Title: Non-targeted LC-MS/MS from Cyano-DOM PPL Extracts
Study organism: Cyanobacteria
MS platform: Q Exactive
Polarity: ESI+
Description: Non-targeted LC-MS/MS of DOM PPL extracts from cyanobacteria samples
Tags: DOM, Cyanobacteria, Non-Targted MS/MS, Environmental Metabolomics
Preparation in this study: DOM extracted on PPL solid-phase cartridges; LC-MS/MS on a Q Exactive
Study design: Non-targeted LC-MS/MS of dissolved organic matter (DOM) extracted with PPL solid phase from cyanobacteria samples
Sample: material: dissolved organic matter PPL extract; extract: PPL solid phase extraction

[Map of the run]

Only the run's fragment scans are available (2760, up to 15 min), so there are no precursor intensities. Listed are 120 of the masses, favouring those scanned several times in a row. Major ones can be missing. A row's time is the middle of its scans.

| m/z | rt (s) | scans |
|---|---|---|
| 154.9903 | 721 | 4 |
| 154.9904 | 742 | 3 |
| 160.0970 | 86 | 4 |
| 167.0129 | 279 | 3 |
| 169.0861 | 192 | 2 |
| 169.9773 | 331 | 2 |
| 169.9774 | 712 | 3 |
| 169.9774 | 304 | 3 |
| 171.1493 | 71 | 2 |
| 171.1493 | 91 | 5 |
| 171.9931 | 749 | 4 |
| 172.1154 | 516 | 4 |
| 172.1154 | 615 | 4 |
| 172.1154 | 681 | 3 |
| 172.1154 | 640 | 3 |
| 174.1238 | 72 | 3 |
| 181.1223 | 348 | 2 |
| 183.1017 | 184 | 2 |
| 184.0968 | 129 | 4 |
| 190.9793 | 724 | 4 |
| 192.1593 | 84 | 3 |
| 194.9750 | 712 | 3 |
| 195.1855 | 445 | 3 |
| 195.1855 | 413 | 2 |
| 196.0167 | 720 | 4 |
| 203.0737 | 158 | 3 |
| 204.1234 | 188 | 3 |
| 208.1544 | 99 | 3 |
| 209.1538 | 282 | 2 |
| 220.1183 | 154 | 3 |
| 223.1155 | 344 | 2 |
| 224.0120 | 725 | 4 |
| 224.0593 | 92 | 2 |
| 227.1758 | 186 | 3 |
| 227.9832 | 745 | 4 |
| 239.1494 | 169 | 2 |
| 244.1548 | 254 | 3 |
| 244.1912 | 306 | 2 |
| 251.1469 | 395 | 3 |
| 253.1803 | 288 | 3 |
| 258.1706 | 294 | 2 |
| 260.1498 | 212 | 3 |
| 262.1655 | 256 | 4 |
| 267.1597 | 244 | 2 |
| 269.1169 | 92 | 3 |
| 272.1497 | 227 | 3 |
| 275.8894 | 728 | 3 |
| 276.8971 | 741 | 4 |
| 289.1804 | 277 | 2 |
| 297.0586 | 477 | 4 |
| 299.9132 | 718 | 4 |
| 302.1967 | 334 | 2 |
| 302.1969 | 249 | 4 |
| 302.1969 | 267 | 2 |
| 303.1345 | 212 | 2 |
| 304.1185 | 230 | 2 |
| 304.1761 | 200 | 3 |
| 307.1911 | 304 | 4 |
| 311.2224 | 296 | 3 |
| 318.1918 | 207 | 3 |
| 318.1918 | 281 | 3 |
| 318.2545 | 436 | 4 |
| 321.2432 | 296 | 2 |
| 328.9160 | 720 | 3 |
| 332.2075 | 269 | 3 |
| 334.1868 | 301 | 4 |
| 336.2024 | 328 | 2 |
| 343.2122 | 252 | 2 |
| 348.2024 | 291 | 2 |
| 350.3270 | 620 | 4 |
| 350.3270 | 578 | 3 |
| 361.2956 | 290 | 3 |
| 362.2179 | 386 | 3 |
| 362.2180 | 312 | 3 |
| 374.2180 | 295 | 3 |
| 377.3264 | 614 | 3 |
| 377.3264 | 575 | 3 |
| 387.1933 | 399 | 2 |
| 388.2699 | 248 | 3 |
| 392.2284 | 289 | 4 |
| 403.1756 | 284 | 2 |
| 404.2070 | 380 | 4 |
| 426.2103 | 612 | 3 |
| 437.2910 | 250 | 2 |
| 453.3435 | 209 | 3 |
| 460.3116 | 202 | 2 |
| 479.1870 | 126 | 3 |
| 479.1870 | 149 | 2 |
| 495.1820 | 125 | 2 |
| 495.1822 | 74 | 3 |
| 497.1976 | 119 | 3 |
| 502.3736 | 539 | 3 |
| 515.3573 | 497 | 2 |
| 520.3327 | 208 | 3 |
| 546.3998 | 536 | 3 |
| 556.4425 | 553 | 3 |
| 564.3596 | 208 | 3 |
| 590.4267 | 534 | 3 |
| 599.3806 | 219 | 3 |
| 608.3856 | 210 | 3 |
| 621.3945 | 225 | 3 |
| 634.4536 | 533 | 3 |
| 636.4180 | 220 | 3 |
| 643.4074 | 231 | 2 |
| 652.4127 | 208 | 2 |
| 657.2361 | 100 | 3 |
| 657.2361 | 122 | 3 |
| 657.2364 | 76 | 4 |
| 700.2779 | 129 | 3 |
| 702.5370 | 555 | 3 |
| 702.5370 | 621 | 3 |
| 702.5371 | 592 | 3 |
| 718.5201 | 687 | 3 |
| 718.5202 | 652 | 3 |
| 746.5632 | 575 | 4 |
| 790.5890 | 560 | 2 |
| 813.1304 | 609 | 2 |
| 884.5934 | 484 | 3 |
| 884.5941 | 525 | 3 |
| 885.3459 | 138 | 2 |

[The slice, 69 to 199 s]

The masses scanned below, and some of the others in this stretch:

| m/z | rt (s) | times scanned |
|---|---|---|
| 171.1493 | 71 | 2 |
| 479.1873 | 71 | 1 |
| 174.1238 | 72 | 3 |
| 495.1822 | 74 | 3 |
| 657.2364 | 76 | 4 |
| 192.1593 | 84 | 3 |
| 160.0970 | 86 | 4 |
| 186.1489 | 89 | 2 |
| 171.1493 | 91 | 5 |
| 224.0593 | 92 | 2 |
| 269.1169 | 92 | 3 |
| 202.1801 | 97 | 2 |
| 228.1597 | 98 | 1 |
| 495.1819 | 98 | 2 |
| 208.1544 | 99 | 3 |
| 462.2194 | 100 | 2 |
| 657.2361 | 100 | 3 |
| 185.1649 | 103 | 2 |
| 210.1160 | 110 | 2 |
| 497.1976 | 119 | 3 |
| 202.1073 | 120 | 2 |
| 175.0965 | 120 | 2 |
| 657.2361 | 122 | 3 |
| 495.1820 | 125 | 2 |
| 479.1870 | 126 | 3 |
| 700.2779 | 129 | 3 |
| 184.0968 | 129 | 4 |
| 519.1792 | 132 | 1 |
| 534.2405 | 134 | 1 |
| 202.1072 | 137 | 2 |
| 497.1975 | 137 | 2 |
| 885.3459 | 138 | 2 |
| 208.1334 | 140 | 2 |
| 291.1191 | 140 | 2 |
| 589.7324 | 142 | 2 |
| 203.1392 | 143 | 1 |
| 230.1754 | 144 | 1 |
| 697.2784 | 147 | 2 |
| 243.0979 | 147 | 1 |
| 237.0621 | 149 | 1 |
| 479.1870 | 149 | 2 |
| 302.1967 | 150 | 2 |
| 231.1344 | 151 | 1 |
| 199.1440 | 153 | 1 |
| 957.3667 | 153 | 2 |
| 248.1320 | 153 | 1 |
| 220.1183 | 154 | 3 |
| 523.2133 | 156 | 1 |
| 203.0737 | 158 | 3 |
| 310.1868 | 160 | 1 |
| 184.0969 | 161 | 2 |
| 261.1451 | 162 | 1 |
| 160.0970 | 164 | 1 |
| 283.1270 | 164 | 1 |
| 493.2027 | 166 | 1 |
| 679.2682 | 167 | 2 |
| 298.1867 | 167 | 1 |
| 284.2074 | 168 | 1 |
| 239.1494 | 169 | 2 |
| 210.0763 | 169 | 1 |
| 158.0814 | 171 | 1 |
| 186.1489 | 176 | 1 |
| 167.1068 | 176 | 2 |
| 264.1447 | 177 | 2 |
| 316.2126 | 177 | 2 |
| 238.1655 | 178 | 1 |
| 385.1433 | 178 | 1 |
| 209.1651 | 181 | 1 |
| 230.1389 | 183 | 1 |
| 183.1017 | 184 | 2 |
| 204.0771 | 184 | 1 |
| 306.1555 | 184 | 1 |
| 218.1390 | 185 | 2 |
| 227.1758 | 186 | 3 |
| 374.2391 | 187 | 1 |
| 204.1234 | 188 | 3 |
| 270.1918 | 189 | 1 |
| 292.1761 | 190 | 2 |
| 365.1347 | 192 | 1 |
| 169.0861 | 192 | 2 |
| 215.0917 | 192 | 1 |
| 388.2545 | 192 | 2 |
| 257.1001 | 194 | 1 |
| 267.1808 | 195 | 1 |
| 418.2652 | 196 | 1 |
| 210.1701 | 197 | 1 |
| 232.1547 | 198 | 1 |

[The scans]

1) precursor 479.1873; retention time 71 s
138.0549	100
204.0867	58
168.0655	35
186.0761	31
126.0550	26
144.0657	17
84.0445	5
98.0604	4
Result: Likely (NAG)(NAM)-None, CC(=O)NC1C(OC2C(CO)OC(O)C(NC(C)=O)C2OC(C)C(=O)O)OC(CO)C(O)C1O or a close isomer (C19H32N2O13, [M+H-H2O]+). Likely class: Organooxygen compounds.
Structure candidates, most likely first: (NAG)(NAM)-None, CC(=O)NC1C(OC2C(CO)OC(O)C(NC(C)=O)C2OC(C)C(=O)O)OC(CO)C(O)C1O as [M+H-H2O]+: 0.48; (NAG)(anNAM)-None, CC(=O)NC1C(OC2C3COC(O3)C(NC(C)=O)C2OC(C)C(=O)O)OC(CO)C(O)C1O as [M+H]+: 0.07; beta-MurNAc-(1->4)-GlcpNAc, CC(=O)NC1C(O)OC(CO)C(OC2OC(CO)C(O)C(OC(C)C(=O)O)C2NC(C)=O)C1O as [M+H-H2O]+: 0.07; CC(=O)NC1C(OC(=O)C(C)OC2C(O)C(CO)OC(O)C2NC(C)=O)OC(CO)C(O)C1O as [M+H-H2O]+: 0.03; none of these: 0.35
Fragment ions: m/z 84.0445 C4H6NO+; m/z 98.0604 C5H8NO+; m/z 126.0550 C6H8NO2+; m/z 138.0549 C7H8NO2+; m/z 144.0657 C6H10NO3+; m/z 168.0655 C8H10NO3+; m/z 186.0761 C8H12NO4+; m/z 204.0867 C8H14NO5+

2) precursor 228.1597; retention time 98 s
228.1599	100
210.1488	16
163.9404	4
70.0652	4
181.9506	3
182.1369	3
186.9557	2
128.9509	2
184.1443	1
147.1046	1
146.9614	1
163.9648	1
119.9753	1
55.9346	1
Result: Ion formula probably C12H22NO3+.
Fragment ions: m/z 70.0652 C4H8N+; m/z 210.1488 C12H20NO2+; m/z 228.1599 C12H22NO3+ (precursor)

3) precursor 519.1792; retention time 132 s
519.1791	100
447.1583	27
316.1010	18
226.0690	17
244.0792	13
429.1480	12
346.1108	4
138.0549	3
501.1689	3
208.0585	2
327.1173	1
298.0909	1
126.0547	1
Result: [M+Na]+ of C19H32N2O13, probably (NAG)(NAM)-None, CC(=O)NC1C(OC2C(CO)OC(O)C(NC(C)=O)C2OC(C)C(=O)O)OC(CO)C(O)C1O. Likely class: Organooxygen compounds.
Structure candidates for C19H32N2O13 [M+Na]+, most likely first: (NAG)(NAM)-None, CC(=O)NC1C(OC2C(CO)OC(O)C(NC(C)=O)C2OC(C)C(=O)O)OC(CO)C(O)C1O: 0.75; CC(=O)NC(C=O)C(OC(C)C(=O)O)C(OC1OC(CO)C(O)C(O)C1NC(C)=O)C(O)CO: 0.10; beta-MurNAc-(1->4)-GlcpNAc, CC(=O)NC1C(O)OC(CO)C(OC2OC(CO)C(O)C(OC(C)C(=O)O)C2NC(C)=O)C1O: 0.03; none of these: 0.12
Fragment ions: m/z 126.0547 C6H8NO2+; m/z 138.0549 C7H8NO2+; m/z 208.0585 C8H11NNaO4+; m/z 226.0690 C8H13NNaO5+; m/z 244.0792 C8H15NNaO6+; m/z 316.1010 C11H19NNaO8+; m/z 346.1108 C12H21NNaO9+; m/z 501.1689 C19H30N2NaO12+; m/z 519.1791 C19H32N2NaO13+ (precursor)

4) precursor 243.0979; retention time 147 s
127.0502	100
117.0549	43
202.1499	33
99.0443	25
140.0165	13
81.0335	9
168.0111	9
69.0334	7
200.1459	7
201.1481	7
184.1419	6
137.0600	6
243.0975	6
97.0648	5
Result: Likely formula C10H14N2O5 ([M+H]+, ion C10H15N2O5+).
Structure candidates for C10H14N2O5 [M+H]+, most likely first: Thymidine, Cc1cn(C2CC(O)C(CO)O2)c(=O)[nH]c1=O: 0.15; CC=C1C(=O)NC(=O)N1C1CC(O)C(CO)O1: 0.03; none of these: 0.82
Fragment ions: m/z 69.0334 C4H5O+; m/z 81.0335 C5H5O+; m/z 97.0648 C6H9O+; m/z 99.0443 C5H7O2+; m/z 117.0549 C5H9O3+; m/z 127.0502 C5H7N2O2+; m/z 137.0600 C8H9O2+; m/z 243.0975 C10H15N2O5+ (precursor)

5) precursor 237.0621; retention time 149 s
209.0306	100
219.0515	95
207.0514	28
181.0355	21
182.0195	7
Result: Likely formula C9H8N4O4 ([M+H]+, ion C9H9N4O4+). Likely class: Pteridines and derivatives.
Fragment ions: m/z 181.0355 C6H5N4O3+; m/z 182.0195 C6H4N3O4+; m/z 207.0514 C8H7N4O3+; m/z 209.0306 C7H5N4O4+; m/z 219.0515 C9H7N4O3+

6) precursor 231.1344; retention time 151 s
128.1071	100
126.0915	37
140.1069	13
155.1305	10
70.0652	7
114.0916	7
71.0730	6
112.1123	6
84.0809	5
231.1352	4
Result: Likely formula C10H18N2O4 ([M+H]+, ion C10H19N2O4+).
Fragment ions: m/z 70.0652 C4H8N+; m/z 84.0809 C5H10N+; m/z 112.1123 C7H14N+; m/z 114.0916 C6H12NO+; m/z 126.0915 C7H12NO+; m/z 128.1071 C7H14NO+; m/z 140.1069 C8H14NO+; m/z 231.1352 C10H19N2O4+ (precursor)

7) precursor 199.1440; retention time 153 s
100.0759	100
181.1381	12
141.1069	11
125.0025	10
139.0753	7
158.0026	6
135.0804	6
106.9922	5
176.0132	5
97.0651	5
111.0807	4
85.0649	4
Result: The ion is C10H19N2O2+.
Fragment ions: m/z 85.0649 C5H9O+; m/z 97.0651 C6H9O+; m/z 100.0759 C5H10NO+; m/z 111.0807 C7H11O+; m/z 135.0804 C9H11O+; m/z 139.0753 C8H11O2+

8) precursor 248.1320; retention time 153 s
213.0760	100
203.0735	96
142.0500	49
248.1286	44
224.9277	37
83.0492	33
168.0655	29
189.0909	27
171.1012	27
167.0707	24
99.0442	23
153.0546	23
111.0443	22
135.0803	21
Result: Ion formula probably C11H22NO3S+. This spectrum alone may not be enough to confirm it.

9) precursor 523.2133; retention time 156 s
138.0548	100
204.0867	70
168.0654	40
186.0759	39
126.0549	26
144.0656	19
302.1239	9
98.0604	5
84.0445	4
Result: Likely formula C21H34N2O13 ([M+H]+, ion C21H35N2O13+). Likely class: Organooxygen compounds.
Fragment ions: m/z 84.0445 C4H6NO+; m/z 98.0604 C5H8NO+; m/z 126.0549 C6H8NO2+; m/z 138.0548 C7H8NO2+; m/z 144.0656 C6H10NO3+; m/z 168.0654 C8H10NO3+; m/z 186.0759 C8H12NO4+; m/z 204.0867 C8H14NO5+; m/z 302.1239 C13H20NO7+

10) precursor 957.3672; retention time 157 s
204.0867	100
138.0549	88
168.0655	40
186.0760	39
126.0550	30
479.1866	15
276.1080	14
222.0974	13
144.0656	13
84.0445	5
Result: The ion is C38H61N4O24+. Likely class: Organooxygen compounds.
Structure candidates, most likely first: CC(=O)NC1C(OC2C(CO)OC(OC3C(CO)OC(OC4C5COC(O5)C(NC(C)=O)C4OC(C)C(=O)O)C(NC(C)=O)C3O)C(NC(C)=O)C2OC(C)C(=O)O)OC(CO)C(O)C1O as [M+H]+: 0.27; opyranose, CC(=O)NC1C(OC2C(CO)OC(OC3C(CO)OC(OC4C(CO)OC(O)C(NC(C)=O)C4OC(C)C(=O)O)C(NC(C)=O)C3O)C(NC(C)=O)C2OC(C)C(=O)O)OC(CO)C(O)C1O as [M+H-H2O]+: 0.11; CC(=O)NC1C(O)OC(CO)C(OC2OC(CO)C(OC3OC(CO)C(OC4OC(CO)C(O)C(OC(C)C(=O)O)C4NC(C)=O)C(O)C3NC(C)=O)C(OC(C)C(=O)O)C2NC(C)=O)C1O as [M+H-H2O]+: 0.08; none of these: 0.54
Fragment ions: m/z 84.0445 C4H6NO+; m/z 126.0550 C6H8NO2+; m/z 138.0549 C7H8NO2+; m/z 144.0656 C6H10NO3+; m/z 168.0655 C8H10NO3+; m/z 186.0760 C8H12NO4+; m/z 204.0867 C8H14NO5+; m/z 222.0974 C8H16NO6+; m/z 276.1080 C11H18NO7+

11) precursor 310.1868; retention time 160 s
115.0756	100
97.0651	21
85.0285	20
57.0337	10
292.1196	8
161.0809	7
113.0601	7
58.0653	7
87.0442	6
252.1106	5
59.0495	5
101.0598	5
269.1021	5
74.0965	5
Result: Likely formula C13H24O7 ([M+NH4]+, ion C13H28NO7+).
Structure candidates for C13H24O7 [M+NH4]+, most likely first: COC1CC(OC2C(O)CC(O)OC2C)OC(C)C1O: 0.08; COC1C(O)C(C)OC(OC2CCC(O)C(C)O2)C1O (in silico): 0.06; COC1OC(C)C(O)C(OC2CCC(O)C(C)O2)C1O: 0.05; COC1C(O)OC(C)C(O)C1OC1CCC(O)C(C)O1 (in silico): 0.03; none of these: 0.78
Fragment ions: m/z 57.0337 C3H5O+; m/z 59.0495 C3H7O+; m/z 85.0285 C4H5O2+; m/z 87.0442 C4H7O2+; m/z 97.0651 C6H9O+; m/z 101.0598 C5H9O2+; m/z 113.0601 C6H9O2+; m/z 115.0756 C6H11O2+; m/z 161.0809 C7H13O4+

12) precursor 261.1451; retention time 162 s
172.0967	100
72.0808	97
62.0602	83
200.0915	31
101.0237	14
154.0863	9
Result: Likely formula C11H20N2O5 ([M+H]+, ion C11H21N2O5+). Likely class: Carboxylic acids and derivatives.
Fragment ions: m/z 62.0602 C2H8NO+; m/z 72.0808 C4H10N+; m/z 101.0237 C4H5O3+; m/z 154.0863 C8H12NO2+; m/z 172.0967 C8H14NO3+; m/z 200.0915 C9H14NO4+

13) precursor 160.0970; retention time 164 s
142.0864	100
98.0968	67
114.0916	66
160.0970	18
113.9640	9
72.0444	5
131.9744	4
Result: Likely formula C7H13NO3 ([M+H]+, ion C7H14NO3+).
Structure candidates for C7H13NO3 [M+H]+, most likely first: 7-amino-3-oxoheptanoic acid, NCCCCC(=O)CC(=O)O: 0.10; none of these: 0.90
Fragment ions: m/z 72.0444 C3H6NO+; m/z 98.0968 C6H12N+; m/z 114.0916 C6H12NO+; m/z 142.0864 C7H12NO2+; m/z 160.0970 C7H14NO3+ (precursor)

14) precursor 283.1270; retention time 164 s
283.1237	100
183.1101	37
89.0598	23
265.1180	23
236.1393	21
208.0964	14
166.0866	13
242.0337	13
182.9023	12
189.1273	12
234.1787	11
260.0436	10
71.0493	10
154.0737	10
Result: Elutes with scan 12, and together they fit one molecule, C11H20N2O5, as [M+H]+ there and [M+Na]+ here. Without that clue: By mass alone: 89.0598 C4H9O2+. No formula scored well. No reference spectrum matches.

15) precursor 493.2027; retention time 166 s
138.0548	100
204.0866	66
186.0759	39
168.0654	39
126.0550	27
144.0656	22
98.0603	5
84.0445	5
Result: Likely formula C20H32N2O12 ([M+H]+, ion C20H33N2O12+). Likely class: Organooxygen compounds.
Fragment ions: m/z 84.0445 C4H6NO+; m/z 98.0603 C5H8NO+; m/z 126.0550 C6H8NO2+; m/z 138.0548 C7H8NO2+; m/z 144.0656 C6H10NO3+; m/z 168.0654 C8H10NO3+; m/z 186.0759 C8H12NO4+; m/z 204.0866 C8H14NO5+

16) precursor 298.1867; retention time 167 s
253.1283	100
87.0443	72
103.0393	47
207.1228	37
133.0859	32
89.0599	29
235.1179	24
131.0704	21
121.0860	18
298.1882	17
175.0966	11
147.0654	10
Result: Likely formula C12H24O7 ([M+NH4]+, ion C12H28NO7+). Likely class: Carboxylic acids and derivatives.
Structure candidates for C12H24O7 [M+NH4]+, most likely first: CCOC(=O)COCCOCCOCCOCCO: 0.48; none of these: 0.52
Fragment ions: m/z 87.0443 C4H7O2+; m/z 89.0599 C4H9O2+; m/z 103.0393 C4H7O3+; m/z 121.0860 C5H13O3+; m/z 131.0704 C6H11O3+; m/z 133.0859 C6H13O3+; m/z 147.0654 C6H11O4+; m/z 207.1228 C9H19O5+; m/z 235.1179 C10H19O6+; m/z 253.1283 C10H21O7+; m/z 298.1882 C12H28NO7+ (precursor)

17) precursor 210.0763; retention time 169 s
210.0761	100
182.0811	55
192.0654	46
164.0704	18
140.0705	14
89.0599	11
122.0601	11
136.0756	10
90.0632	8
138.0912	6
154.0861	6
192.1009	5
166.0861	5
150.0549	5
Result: The ion is C10H12NO4+.
Fragment ions: m/z 89.0599 C4H9O2+; m/z 122.0601 C7H8NO+; m/z 136.0756 C8H10NO+; m/z 138.0912 C8H12NO+; m/z 140.0705 C7H10NO2+; m/z 150.0549 C8H8NO2+; m/z 154.0861 C8H12NO2+; m/z 164.0704 C9H10NO2+; m/z 166.0861 C9H12NO2+; m/z 182.0811 C9H12NO3+; m/z 192.0654 C10H10NO3+; m/z 210.0761 C10H12NO4+ (precursor)

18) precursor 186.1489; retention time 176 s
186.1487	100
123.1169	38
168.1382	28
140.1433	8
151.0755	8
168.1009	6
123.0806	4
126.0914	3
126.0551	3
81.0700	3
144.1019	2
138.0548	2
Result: Likely formula C10H19NO2 ([M+H]+, ion C10H20NO2+).
Fragment ions: m/z 81.0700 C6H9+; m/z 123.0806 C8H11O+; m/z 123.1169 C9H15+; m/z 126.0914 C7H12NO+; m/z 140.1433 C9H18N+; m/z 144.1019 C7H14NO2+; m/z 168.1382 C10H18NO+; m/z 186.1487 C10H20NO2+ (precursor)

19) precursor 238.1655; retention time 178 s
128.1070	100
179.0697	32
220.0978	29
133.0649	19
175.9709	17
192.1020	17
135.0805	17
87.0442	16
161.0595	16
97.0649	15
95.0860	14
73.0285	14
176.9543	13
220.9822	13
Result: The ion is C10H24NO5+. This scan alone may not settle the call.

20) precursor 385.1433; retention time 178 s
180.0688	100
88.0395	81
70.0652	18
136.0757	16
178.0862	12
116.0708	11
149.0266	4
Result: Likely formula C17H24N2O6S ([M+H]+, ion C17H25N2O6S+). Likely class: Carboxylic acids and derivatives.
Structure candidates for C17H24N2O6S [M+H]+, most likely first: CC(=O)NC(Cc1ccc(O)cc1)C(=O)N(C)C(CC[S+](C)[O-])C(=O)O (in silico): 0.10; none of these: 0.90
Fragment ions: m/z 70.0652 C4H8N+; m/z 88.0395 C3H6NO2+; m/z 116.0708 C5H10NO2+; m/z 136.0757 C8H10NO+; m/z 149.0266 C5H9O3S+; m/z 178.0862 C10H12NO2+; m/z 180.0688 C6H14NO3S+

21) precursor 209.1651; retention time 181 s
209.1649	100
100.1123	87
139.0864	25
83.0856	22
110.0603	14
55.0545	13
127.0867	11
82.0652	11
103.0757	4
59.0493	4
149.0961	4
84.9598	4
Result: The ion is C12H21N2O+.
Fragment ions: m/z 55.0545 C4H7+; m/z 59.0493 C3H7O+; m/z 82.0652 C5H8N+; m/z 83.0856 C6H11+; m/z 100.1123 C6H14N+; m/z 110.0603 C6H8NO+; m/z 127.0867 C6H11N2O+; m/z 139.0864 C7H11N2O+; m/z 149.0961 C10H13O+; m/z 209.1649 C12H21N2O+ (precursor)

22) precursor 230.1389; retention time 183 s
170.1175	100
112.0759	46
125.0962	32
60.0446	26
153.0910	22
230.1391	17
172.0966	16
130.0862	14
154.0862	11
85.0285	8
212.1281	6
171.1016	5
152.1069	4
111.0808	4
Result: Likely formula C11H19NO4 ([M+H]+, ion C11H20NO4+).
Fragment ions: m/z 60.0446 C2H6NO+; m/z 85.0285 C4H5O2+; m/z 111.0808 C7H11O+; m/z 112.0759 C6H10NO+; m/z 125.0962 C8H13O+; m/z 130.0862 C6H12NO2+; m/z 152.1069 C9H14NO+; m/z 153.0910 C9H13O2+; m/z 154.0862 C8H12NO2+; m/z 170.1175 C9H16NO2+; m/z 171.1016 C9H15O3+; m/z 172.0966 C8H14NO3+; m/z 212.1281 C11H18NO3+; m/z 230.1391 C11H20NO4+ (precursor)

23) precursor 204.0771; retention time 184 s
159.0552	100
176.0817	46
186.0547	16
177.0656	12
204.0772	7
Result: Likely formula C10H9N3O2 ([M+H]+, ion C10H10N3O2+).
Fragment ions: m/z 159.0552 C9H7N2O+; m/z 176.0817 C9H10N3O+; m/z 177.0656 C9H9N2O2+; m/z 204.0772 C10H10N3O2+ (precursor)

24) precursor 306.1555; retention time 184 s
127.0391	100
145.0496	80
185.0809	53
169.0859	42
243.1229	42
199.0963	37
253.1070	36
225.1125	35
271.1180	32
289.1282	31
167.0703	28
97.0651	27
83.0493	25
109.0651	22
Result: Likely formula C13H20O7 ([M+NH4]+, ion C13H24NO7+).
Fragment ions: m/z 83.0493 C5H7O+; m/z 97.0651 C6H9O+; m/z 109.0651 C7H9O+; m/z 127.0391 C6H7O3+; m/z 145.0496 C6H9O4+; m/z 167.0703 C9H11O3+; m/z 169.0859 C9H13O3+; m/z 185.0809 C9H13O4+; m/z 199.0963 C10H15O4+; m/z 225.1125 C12H17O4+; m/z 243.1229 C12H19O5+; m/z 253.1070 C13H17O5+; m/z 271.1180 C13H19O6+; m/z 289.1282 C13H21O7+

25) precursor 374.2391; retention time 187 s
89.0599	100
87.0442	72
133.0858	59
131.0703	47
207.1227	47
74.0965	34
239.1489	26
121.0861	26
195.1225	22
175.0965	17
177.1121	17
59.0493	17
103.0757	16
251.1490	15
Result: The ion is C15H36NO9+. Likely class: Organooxygen compounds.
Fragment ions: m/z 59.0493 C3H7O+; m/z 87.0442 C4H7O2+; m/z 89.0599 C4H9O2+; m/z 103.0757 C5H11O2+; m/z 121.0861 C5H13O3+; m/z 131.0703 C6H11O3+; m/z 133.0858 C6H13O3+; m/z 175.0965 C8H15O4+; m/z 177.1121 C8H17O4+; m/z 195.1225 C8H19O5+; m/z 239.1489 C10H23O6+

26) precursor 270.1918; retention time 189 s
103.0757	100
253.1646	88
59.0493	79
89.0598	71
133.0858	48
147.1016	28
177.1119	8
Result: C11H24O6, seen as [M+NH4]+; assigned to 2,5,8,11,14-Pentaoxahexadecan-16-ol, COCCOCCOCCOCCOCCO. Likely class: Organooxygen compounds.
Structure candidates for C11H24O6 [M+NH4]+, most likely first: 2,5,8,11,14-Pentaoxahexadecan-16-ol, COCCOCCOCCOCCOCCO: 0.94; none of these: 0.06
Fragment ions: m/z 59.0493 C3H7O+; m/z 89.0598 C4H9O2+; m/z 103.0757 C5H11O2+; m/z 133.0858 C6H13O3+; m/z 147.1016 C7H15O3+; m/z 177.1119 C8H17O4+; m/z 253.1646 C11H25O6+

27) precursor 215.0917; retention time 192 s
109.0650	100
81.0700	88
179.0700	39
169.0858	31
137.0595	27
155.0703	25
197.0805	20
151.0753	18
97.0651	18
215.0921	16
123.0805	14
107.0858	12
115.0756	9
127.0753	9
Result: Likely formula C10H14O5 ([M+H]+, ion C10H15O5+).
Fragment ions: m/z 81.0700 C6H9+; m/z 97.0651 C6H9O+; m/z 107.0858 C8H11+; m/z 109.0650 C7H9O+; m/z 115.0756 C6H11O2+; m/z 123.0805 C8H11O+; m/z 127.0753 C7H11O2+; m/z 137.0595 C8H9O2+; m/z 151.0753 C9H11O2+; m/z 155.0703 C8H11O3+; m/z 169.0858 C9H13O3+; m/z 179.0700 C10H11O3+; m/z 197.0805 C10H13O4+; m/z 215.0921 C10H15O5+ (precursor)

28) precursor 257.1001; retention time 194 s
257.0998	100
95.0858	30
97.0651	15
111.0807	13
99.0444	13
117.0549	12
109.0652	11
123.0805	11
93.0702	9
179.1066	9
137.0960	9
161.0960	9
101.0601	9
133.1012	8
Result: Likely formula C10H18O6 ([M+Na]+, ion C10H18NaO6+). This ion alone may not settle the call.
Fragment ions: m/z 93.0702 C7H9+; m/z 95.0858 C7H11+; m/z 97.0651 C6H9O+; m/z 99.0444 C5H7O2+; m/z 101.0601 C5H9O2+; m/z 109.0652 C7H9O+; m/z 111.0807 C7H11O+; m/z 117.0549 C5H9O3+; m/z 123.0805 C8H11O+; m/z 137.0960 C9H13O+; m/z 257.0998 C10H18NaO6+ (precursor)

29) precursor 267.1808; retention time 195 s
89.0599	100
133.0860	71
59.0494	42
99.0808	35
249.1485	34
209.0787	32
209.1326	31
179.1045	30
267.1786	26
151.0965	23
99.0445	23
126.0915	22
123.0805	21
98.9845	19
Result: Likely formula C12H26O6 ([M+H]+, ion C12H27O6+). Likely class: Organooxygen compounds. This scan alone may not settle the call.
Fragment ions: m/z 59.0494 C3H7O+; m/z 89.0599 C4H9O2+; m/z 99.0445 C5H7O2+; m/z 99.0808 C6H11O+; m/z 123.0805 C8H11O+; m/z 133.0860 C6H13O3+; m/z 151.0965 C6H15O4+; m/z 267.1786 C12H27O6+ (precursor)

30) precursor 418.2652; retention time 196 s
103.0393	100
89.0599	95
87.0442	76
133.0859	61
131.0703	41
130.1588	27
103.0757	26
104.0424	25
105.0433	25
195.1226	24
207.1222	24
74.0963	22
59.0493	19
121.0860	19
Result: The ion is C17H40NO10+.
Fragment ions: m/z 59.0493 C3H7O+; m/z 87.0442 C4H7O2+; m/z 89.0599 C4H9O2+; m/z 103.0393 C4H7O3+; m/z 103.0757 C5H11O2+; m/z 121.0860 C5H13O3+; m/z 131.0703 C6H11O3+; m/z 133.0859 C6H13O3+; m/z 195.1226 C8H19O5+; m/z 207.1222 C9H19O5+

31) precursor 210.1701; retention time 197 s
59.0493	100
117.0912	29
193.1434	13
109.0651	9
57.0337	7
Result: Likely formula C9H20O4 ([M+NH4]+, ion C9H24NO4+). Likely class: Organooxygen compounds.
Structure candidates for C9H20O4 [M+NH4]+, most likely first: 1-[2-(2-hydroxypropoxy)propoxy]propan-2-ol, CC(O)COCC(C)OCC(C)O: 0.14; 3-[3-(3-hydroxypropoxy)propoxy]propan-1-ol, OCCCOCCCOCCCO: 0.12; 2-[2-(2-hydroxypropoxy)propoxy]propan-1-ol, CC(O)COC(C)COC(C)CO: 0.07; none of these: 0.67
Fragment ions: m/z 57.0337 C3H5O+; m/z 59.0493 C3H7O+; m/z 109.0651 C7H9O+; m/z 117.0912 C6H13O2+; m/z 193.1434 C9H21O4+

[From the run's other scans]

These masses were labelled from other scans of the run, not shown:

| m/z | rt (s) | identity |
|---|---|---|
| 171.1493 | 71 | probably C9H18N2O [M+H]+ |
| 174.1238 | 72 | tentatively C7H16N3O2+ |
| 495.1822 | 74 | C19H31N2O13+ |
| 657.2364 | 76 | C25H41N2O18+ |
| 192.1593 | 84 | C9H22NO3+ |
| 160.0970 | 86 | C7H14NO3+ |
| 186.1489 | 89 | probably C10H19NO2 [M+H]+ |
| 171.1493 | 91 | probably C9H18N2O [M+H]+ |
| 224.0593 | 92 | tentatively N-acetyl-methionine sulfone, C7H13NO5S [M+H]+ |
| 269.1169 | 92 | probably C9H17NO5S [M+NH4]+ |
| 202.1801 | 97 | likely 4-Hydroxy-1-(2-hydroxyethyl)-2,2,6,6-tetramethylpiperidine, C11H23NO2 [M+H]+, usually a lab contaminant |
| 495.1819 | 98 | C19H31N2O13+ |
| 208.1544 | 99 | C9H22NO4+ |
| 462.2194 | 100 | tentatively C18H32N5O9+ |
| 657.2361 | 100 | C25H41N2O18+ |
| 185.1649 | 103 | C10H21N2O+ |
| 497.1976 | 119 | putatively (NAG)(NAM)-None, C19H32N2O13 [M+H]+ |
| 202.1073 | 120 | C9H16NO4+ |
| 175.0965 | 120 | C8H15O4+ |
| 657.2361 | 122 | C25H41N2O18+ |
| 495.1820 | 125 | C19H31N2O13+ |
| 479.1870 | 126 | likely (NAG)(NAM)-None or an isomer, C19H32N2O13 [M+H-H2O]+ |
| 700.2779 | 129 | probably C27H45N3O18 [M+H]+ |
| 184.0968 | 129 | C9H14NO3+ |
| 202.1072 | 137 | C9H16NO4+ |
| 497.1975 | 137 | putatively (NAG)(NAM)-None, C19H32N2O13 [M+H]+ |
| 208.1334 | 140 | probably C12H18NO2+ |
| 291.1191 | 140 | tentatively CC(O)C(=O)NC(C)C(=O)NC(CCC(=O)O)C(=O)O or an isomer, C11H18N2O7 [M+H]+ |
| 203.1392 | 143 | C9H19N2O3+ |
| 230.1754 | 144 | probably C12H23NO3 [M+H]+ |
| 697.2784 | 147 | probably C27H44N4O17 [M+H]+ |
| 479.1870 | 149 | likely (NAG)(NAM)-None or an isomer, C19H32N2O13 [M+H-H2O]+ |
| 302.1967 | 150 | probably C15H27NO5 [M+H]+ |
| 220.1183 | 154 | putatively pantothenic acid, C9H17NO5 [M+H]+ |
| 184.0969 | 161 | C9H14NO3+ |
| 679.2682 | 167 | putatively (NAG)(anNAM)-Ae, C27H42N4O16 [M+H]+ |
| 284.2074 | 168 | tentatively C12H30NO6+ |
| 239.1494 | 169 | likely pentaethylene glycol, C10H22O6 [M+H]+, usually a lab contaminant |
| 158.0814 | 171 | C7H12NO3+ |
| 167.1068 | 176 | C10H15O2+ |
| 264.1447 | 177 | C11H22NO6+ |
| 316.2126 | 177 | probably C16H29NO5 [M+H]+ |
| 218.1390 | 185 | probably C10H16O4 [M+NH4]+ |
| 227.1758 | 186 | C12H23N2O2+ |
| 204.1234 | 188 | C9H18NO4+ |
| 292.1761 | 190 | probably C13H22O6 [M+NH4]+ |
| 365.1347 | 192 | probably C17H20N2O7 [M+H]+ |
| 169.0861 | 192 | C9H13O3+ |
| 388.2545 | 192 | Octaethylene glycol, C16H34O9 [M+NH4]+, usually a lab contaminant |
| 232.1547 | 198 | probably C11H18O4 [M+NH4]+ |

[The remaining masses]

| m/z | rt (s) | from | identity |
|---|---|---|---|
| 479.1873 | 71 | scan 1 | likely (NAG)(NAM)-None or an isomer, C19H32N2O13 [M+H-H2O]+ |
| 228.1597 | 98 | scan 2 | tentatively C12H22NO3+ |
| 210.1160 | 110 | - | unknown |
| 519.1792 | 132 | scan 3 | likely (NAG)(NAM)-None, C19H32N2O13 [M+Na]+ |
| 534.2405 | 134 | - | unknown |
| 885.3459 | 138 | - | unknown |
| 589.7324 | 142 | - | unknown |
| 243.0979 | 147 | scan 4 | probably C10H14N2O5 [M+H]+ |
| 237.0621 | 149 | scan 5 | probably C9H8N4O4 [M+H]+ |
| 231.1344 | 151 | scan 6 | probably C10H18N2O4 [M+H]+ |
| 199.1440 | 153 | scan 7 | C10H19N2O2+ |
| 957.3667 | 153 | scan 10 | C38H61N4O24+ |
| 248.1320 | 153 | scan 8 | tentatively C11H22NO3S+ |
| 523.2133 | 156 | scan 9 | probably C21H34N2O13 [M+H]+ |
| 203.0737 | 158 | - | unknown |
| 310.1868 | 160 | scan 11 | probably C13H24O7 [M+NH4]+ |
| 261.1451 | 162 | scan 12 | probably C11H20N2O5 [M+H]+ |
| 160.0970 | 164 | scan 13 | probably C7H13NO3 [M+H]+ |
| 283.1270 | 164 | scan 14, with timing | probably [M+Na]+ of the molecule that gives 261.1451 (C11H20N2O5) |
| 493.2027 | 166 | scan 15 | probably C20H32N2O12 [M+H]+ |
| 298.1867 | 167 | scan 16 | probably C12H24O7 [M+NH4]+ |
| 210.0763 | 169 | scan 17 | C10H12NO4+ |
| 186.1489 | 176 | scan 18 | probably C10H19NO2 [M+H]+ |
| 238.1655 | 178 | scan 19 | probably C10H24NO5+ |
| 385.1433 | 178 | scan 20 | probably C17H24N2O6S [M+H]+ |
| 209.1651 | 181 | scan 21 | C12H21N2O+ |
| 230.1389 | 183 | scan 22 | probably C11H19NO4 [M+H]+ |
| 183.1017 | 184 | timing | probably [M+H-H2O]+ of the molecule that gives 218.1390 (C10H16O4) |
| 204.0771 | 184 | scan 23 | probably C10H9N3O2 [M+H]+ |
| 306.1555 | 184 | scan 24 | probably C13H20O7 [M+NH4]+ |
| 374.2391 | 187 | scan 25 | C15H36NO9+ |
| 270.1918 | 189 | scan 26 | 2,5,8,11,14-Pentaoxahexadecan-16-ol, C11H24O6 [M+NH4]+, usually a lab contaminant |
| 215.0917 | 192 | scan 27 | probably C10H14O5 [M+H]+ |
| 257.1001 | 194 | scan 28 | probably C10H18O6 [M+Na]+ |
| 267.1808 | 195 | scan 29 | probably C12H26O6 [M+H]+ |
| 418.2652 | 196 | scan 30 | C17H40NO10+ |
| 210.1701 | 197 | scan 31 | probably C9H20O4 [M+NH4]+ |

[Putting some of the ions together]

- At 162 s, 2 masses probably come from one molecule, C11H20N2O5: 261.1451 [M+H]+ and 283.1270 [M+Na]+.
- At 185 s, 2 masses probably come from one molecule, C10H16O4: 218.1390 [M+NH4]+ and 183.1017 [M+H-H2O]+.